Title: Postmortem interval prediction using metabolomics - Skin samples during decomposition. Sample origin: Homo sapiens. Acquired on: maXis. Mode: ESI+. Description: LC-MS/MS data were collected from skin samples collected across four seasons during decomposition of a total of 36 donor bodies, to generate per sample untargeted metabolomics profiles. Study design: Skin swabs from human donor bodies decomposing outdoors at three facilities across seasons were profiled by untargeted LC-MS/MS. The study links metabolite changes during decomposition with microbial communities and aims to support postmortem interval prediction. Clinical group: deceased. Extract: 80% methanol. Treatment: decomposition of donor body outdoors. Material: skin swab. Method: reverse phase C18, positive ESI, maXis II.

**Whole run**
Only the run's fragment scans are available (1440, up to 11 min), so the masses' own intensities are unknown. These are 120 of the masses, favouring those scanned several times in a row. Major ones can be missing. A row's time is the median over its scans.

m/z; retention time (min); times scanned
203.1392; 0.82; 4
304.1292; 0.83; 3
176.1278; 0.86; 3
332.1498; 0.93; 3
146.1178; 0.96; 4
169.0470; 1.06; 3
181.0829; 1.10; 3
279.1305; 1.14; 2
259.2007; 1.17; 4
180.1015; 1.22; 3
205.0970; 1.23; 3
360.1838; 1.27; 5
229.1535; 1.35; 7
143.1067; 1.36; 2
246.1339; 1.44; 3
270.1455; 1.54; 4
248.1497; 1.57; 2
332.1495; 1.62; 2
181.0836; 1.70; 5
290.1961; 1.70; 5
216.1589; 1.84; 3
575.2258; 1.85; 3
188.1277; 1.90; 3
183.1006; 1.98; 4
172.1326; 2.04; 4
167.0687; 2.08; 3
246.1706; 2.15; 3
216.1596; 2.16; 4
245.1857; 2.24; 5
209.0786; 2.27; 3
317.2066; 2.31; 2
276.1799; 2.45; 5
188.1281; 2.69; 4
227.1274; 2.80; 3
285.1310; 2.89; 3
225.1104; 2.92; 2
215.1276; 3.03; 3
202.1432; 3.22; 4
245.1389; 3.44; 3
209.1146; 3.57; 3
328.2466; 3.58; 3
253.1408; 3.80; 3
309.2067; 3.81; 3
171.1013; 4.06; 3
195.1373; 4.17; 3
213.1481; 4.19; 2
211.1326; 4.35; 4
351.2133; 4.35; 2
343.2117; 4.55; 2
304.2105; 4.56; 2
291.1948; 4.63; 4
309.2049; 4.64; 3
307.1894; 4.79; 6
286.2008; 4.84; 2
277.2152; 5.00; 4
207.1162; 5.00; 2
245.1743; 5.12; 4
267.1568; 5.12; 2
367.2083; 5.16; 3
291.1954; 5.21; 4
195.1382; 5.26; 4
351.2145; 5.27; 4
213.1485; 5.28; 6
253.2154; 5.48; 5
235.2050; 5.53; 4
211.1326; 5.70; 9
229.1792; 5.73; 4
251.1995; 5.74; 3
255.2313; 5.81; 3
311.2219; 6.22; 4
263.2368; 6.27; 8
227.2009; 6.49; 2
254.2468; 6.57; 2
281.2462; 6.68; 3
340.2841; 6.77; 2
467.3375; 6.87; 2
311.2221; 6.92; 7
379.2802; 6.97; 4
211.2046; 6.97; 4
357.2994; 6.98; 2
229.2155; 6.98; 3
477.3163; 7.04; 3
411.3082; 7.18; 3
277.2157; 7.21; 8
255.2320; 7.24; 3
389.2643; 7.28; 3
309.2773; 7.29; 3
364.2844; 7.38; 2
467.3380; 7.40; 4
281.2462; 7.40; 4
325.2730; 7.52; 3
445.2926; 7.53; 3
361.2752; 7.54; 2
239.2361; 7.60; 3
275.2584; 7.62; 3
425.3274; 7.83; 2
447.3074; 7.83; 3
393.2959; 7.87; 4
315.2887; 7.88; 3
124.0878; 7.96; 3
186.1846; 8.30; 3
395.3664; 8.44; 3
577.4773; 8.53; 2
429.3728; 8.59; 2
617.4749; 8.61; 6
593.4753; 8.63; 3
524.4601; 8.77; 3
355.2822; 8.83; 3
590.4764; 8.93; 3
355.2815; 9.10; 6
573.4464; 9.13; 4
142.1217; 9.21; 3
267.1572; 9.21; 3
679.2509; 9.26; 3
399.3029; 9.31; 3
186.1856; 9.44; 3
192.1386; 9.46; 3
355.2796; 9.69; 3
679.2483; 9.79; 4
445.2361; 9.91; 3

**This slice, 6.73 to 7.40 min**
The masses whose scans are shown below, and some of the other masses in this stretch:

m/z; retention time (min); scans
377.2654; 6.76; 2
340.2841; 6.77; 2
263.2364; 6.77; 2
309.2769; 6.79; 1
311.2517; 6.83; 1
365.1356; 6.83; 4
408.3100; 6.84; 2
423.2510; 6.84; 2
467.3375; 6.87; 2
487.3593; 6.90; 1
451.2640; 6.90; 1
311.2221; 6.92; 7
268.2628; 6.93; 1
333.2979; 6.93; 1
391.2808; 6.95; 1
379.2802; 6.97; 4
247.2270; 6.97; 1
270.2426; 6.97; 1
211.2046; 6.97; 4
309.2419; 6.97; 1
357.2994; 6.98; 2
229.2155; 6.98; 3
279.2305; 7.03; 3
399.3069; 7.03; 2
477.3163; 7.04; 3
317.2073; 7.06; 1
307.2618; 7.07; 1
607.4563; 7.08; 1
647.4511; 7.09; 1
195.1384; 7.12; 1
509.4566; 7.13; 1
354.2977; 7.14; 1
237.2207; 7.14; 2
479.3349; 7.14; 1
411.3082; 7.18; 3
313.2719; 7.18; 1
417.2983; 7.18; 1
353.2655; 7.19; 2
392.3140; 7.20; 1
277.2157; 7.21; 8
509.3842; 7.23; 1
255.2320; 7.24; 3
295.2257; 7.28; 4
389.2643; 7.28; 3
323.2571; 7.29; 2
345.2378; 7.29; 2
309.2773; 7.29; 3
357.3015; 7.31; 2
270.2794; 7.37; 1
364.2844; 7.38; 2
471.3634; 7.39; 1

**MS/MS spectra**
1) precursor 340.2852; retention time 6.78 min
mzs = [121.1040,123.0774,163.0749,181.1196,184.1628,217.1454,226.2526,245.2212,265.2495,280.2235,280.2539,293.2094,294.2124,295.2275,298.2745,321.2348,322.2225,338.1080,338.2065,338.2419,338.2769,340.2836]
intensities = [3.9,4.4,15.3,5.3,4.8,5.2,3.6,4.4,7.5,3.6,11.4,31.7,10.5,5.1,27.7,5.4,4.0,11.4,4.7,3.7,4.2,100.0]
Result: Tentative composition C20H38NO3+. A better scan would help confirm this.

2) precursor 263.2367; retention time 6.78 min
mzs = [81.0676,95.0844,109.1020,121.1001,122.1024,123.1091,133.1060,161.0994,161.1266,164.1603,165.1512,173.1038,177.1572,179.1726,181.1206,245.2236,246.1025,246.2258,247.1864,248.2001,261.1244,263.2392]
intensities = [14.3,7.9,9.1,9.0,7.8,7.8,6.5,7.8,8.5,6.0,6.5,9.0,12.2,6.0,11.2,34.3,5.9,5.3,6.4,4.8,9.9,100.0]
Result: Ion formula C18H31O+; adduct and structure open. A better scan would help confirm this.

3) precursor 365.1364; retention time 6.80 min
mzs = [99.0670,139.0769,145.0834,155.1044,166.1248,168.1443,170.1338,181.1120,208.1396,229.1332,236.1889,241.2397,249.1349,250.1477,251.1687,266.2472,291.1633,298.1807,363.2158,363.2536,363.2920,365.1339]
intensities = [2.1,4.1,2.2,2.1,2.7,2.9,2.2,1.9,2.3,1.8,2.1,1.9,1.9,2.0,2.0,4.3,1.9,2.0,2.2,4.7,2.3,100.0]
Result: Tentative composition C20H22NaO5+. Another ion of the same compound would help confirm this.

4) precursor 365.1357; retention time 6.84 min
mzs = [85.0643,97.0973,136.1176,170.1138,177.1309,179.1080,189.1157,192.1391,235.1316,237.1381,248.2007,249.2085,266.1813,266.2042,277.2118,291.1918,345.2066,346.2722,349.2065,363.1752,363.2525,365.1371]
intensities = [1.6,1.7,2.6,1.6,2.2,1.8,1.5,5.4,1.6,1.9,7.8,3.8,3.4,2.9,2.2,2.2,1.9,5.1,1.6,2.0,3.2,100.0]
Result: Tentative composition C20H22NaO5+. Another ion of the same compound would help confirm this.

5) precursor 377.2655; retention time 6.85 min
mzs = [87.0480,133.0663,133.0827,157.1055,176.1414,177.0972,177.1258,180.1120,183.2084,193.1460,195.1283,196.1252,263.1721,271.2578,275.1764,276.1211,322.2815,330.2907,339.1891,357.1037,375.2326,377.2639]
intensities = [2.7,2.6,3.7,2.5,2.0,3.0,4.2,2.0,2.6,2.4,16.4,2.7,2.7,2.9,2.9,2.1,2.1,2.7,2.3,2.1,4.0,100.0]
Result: Tentative composition C21H38NaO4+. Another ion of the same compound would help confirm this.

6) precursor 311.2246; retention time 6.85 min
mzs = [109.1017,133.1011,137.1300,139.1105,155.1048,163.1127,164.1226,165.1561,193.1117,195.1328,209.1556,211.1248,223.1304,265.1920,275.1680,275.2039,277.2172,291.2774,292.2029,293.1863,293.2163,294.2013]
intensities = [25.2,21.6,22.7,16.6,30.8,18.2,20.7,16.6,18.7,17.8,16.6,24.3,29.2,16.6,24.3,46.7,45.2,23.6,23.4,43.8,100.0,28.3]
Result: Tentative composition C18H31O4+. A better scan would help confirm this.

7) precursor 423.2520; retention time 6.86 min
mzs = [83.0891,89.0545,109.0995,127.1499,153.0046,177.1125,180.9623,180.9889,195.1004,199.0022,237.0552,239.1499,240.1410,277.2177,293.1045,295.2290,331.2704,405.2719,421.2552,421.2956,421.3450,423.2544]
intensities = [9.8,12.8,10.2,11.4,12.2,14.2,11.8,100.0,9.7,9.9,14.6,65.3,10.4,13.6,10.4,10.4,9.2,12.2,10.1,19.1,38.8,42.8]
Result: Tentative composition C20H40O7P+. A better scan would help confirm this.

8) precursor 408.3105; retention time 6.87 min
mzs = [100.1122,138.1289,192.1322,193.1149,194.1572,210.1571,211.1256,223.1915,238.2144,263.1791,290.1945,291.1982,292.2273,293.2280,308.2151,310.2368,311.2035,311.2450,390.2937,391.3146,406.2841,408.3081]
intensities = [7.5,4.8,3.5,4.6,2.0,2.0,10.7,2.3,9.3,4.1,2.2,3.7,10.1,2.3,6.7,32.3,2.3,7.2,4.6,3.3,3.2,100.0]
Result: Low-mass fragments fit 138.1289 C9H16N+, 100.1122 C6H14N+.

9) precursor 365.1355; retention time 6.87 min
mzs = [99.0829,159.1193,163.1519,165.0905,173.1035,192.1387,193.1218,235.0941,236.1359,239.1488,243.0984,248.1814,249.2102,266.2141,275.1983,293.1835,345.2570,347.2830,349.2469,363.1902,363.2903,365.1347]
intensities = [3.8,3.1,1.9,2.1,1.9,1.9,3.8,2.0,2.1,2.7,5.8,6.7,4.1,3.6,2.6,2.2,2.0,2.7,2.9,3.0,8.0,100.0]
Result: Ion formula C20H22NaO5+; adduct and structure open. Another ion of the same compound would help confirm this.

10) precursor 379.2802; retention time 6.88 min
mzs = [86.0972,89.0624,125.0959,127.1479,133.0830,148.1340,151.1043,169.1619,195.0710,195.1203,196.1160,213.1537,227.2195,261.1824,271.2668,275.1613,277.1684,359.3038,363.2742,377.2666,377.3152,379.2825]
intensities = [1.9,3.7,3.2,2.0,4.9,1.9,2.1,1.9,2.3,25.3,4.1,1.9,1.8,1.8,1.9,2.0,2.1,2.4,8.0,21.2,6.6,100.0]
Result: Tentative composition C21H40NaO4+. Another ion of the same compound would help confirm this.

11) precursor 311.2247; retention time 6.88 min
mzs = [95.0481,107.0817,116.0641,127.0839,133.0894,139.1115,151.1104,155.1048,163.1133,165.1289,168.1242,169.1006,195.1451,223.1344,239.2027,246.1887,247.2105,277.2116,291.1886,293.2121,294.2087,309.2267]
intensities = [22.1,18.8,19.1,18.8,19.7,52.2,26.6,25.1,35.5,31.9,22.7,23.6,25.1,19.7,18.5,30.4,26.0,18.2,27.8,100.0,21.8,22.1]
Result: Mass differences fit CH2O2 + H2O to 247.2105.

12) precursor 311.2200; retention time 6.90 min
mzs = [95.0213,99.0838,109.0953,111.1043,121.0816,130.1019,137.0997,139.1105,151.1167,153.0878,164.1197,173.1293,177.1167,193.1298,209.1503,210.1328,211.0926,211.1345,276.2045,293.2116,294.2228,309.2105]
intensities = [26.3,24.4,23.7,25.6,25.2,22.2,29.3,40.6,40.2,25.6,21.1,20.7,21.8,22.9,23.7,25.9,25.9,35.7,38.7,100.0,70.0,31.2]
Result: Tentative composition C18H31O4+. A better scan would help confirm this.

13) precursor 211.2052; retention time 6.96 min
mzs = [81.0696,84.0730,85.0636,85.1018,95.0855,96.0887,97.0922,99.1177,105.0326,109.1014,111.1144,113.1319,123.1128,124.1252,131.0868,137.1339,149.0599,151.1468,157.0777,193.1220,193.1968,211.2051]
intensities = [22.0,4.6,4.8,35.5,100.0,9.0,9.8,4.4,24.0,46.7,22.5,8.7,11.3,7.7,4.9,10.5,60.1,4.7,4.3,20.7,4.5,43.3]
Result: Ion formula C14H27O+; adduct and structure open.
Fragment ions:
211.2051 precursor
193.1968 C14H25+
151.1468 C11H19+
137.1339 C10H17+
113.1319 C8H17+
109.1014 C8H13+
99.1177 C7H15+
95.0855 C7H11+
85.1018 C6H13+
85.0636 C5H9O+
81.0696 C6H9+

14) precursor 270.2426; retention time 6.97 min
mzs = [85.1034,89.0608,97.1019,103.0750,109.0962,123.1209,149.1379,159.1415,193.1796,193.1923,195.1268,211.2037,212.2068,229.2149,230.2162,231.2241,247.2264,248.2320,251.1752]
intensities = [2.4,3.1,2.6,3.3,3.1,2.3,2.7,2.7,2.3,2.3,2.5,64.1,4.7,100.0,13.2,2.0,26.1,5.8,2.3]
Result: Ion formula C16H32NO2+; adduct and structure open. Another ion of the same compound would help confirm this.
Fragment ions:
229.2149 C14H29O2+
211.2037 C14H27O+

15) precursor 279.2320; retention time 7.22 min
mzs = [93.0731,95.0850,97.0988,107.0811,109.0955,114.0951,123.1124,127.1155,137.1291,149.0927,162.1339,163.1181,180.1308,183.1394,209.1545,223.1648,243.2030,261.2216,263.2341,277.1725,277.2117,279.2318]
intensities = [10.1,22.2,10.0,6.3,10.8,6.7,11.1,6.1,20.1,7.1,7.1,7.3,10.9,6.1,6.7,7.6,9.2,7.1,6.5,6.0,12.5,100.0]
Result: A weak lead: FA 18:3, C18H30O2, [M+H]+.

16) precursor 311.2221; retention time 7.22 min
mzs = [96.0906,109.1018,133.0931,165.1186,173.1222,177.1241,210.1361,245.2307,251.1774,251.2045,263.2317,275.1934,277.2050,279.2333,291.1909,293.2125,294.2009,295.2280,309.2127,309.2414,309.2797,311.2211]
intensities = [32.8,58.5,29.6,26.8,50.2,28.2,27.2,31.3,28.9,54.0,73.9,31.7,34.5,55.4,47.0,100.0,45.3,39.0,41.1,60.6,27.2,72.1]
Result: Tentative composition C18H31O4+. A better scan would help confirm this. Some main peaks are unassigned, so the spectrum may be mixed.

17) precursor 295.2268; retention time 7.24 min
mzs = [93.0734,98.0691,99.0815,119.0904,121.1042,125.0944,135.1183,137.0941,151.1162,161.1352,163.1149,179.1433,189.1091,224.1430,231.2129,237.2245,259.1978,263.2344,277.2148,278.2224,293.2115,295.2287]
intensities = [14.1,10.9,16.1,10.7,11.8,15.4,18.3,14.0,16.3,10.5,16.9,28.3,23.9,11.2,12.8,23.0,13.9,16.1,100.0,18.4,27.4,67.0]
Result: Ion formula C18H31O3+; adduct and structure open.

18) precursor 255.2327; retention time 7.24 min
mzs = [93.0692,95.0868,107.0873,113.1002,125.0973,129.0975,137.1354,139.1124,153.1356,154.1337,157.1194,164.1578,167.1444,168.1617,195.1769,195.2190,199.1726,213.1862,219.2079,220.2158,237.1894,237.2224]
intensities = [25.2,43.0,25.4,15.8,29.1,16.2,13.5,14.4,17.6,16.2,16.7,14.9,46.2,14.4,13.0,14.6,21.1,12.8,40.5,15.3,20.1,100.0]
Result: Tentative composition C16H31O2+.
Fragment ions:
237.2224 C16H29O+
213.1862 C13H25O2+
167.1444 C11H19O+
139.1124 C9H15O+
125.0973 C8H13O+
107.0873 C8H11+
95.0868 C7H11+
93.0692 C7H9+

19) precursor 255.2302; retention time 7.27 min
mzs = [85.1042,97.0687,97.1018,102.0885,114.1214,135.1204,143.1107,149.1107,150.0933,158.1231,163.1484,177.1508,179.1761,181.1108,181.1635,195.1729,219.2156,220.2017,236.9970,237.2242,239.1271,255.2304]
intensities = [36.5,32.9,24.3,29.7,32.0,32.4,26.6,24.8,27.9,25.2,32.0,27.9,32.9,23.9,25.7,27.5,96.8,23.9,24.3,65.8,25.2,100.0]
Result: Tentative composition C16H31O2+. Some main peaks are unassigned, so the spectrum may be mixed.

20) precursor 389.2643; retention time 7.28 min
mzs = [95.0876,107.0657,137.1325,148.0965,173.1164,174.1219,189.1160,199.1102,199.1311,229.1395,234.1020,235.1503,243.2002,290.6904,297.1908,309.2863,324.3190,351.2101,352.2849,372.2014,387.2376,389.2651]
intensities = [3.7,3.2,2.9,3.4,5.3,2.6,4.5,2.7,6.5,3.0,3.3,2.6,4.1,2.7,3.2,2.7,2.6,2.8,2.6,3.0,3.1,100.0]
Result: Tentative composition C24H37O4+. This spectrum alone may not be enough to confirm it.

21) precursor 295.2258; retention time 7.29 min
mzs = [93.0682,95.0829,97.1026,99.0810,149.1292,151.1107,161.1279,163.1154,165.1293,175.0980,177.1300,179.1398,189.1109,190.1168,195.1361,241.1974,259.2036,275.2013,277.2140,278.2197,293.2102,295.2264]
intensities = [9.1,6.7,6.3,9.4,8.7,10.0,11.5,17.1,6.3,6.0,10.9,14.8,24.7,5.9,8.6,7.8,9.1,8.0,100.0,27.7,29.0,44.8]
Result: C18H31O3+; most likely C18H30O3 as [M+H]+. No structure assigned.

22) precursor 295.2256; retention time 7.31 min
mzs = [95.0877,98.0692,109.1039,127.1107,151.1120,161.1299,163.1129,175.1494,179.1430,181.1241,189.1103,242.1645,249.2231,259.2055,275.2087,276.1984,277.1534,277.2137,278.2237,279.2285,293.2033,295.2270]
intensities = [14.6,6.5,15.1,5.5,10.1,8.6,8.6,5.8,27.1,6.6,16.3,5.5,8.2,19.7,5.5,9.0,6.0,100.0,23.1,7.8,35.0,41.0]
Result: C18H31O3+; most likely C18H30O3 as [M+H]+. No structure assigned.
Fragment ions:
295.2270 precursor
277.2137 C18H29O2+
259.2055 C18H27O+
249.2231 C17H29O+
181.1241 C11H17O2+
179.1430 C12H19O+
175.1494 C13H19+
163.1129 C11H15O+
151.1120 C10H15O+
127.1107 C8H15O+

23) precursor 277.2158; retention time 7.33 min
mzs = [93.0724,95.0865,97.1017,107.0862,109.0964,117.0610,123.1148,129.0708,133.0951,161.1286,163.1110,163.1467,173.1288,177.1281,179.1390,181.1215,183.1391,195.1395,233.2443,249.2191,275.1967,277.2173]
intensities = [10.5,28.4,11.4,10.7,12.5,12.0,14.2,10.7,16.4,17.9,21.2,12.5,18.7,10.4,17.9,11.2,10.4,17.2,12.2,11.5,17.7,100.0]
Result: Tentative composition C18H29O2+.

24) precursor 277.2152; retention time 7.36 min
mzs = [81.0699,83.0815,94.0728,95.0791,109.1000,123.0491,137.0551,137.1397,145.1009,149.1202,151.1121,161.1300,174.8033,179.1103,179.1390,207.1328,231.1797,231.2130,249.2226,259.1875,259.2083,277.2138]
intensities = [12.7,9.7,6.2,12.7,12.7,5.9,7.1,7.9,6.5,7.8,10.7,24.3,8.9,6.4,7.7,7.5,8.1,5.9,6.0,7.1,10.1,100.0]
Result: Tentative composition C18H29O2+.

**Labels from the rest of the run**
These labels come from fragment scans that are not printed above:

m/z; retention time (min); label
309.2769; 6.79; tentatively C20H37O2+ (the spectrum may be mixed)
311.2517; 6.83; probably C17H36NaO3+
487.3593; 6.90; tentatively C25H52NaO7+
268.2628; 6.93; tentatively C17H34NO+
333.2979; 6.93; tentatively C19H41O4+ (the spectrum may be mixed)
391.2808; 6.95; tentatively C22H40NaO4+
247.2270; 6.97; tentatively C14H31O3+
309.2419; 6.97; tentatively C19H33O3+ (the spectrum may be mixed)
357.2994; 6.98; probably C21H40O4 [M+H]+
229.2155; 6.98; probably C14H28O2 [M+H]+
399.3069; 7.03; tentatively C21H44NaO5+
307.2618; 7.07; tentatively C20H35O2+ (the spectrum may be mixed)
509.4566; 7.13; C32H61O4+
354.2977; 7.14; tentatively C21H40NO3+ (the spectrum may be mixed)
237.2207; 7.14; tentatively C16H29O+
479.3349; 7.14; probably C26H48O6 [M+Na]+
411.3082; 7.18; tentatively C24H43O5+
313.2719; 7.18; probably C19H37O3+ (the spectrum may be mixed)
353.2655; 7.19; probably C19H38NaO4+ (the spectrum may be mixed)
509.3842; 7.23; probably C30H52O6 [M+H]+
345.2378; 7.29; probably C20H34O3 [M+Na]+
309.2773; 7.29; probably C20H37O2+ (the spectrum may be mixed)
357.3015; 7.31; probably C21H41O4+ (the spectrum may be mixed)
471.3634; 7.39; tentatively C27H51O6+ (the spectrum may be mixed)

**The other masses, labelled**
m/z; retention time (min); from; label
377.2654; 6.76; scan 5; tentatively C21H38NaO4+
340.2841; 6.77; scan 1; tentatively C20H38NO3+
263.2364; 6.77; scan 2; probably C18H31O+
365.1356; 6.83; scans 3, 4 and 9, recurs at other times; tentatively C20H22NaO5+ (perhaps background, or a peak's tail)
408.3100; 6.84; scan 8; no label
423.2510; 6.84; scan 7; tentatively C20H40O7P+
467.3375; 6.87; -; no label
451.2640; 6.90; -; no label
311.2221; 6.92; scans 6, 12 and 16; tentatively C18H31O4+
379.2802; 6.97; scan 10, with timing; probably [M+Na]+ of the molecule that gives 357.2994 (C21H40O4)
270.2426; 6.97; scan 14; probably C16H32NO2+
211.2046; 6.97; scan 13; C14H27O+
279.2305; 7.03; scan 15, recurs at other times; tentatively FA 18:3, C18H30O2 [M+H]+ (perhaps background, or a peak's tail)
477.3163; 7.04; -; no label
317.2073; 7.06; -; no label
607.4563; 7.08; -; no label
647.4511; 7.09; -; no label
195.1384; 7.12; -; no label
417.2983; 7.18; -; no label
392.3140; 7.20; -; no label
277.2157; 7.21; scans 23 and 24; tentatively C18H29O2+
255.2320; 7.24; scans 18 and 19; tentatively C16H31O2+
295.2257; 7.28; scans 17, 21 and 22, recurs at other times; probably C18H30O3 [M+H]+ (perhaps background, or a peak's tail)
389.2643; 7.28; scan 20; tentatively C24H37O4+
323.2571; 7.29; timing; probably [M+H]+ of the molecule that gives 345.2378 (C20H34O3)
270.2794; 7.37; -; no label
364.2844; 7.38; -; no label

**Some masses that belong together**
- At 6.98 min, 2 masses probably come from one molecule, C21H40O4: 357.2994 [M+H]+ and 379.2802 [M+Na]+.
- At 7.29 min, 2 masses probably come from one molecule, C20H34O3: 345.2378 [M+Na]+ and 323.2571 [M+H]+.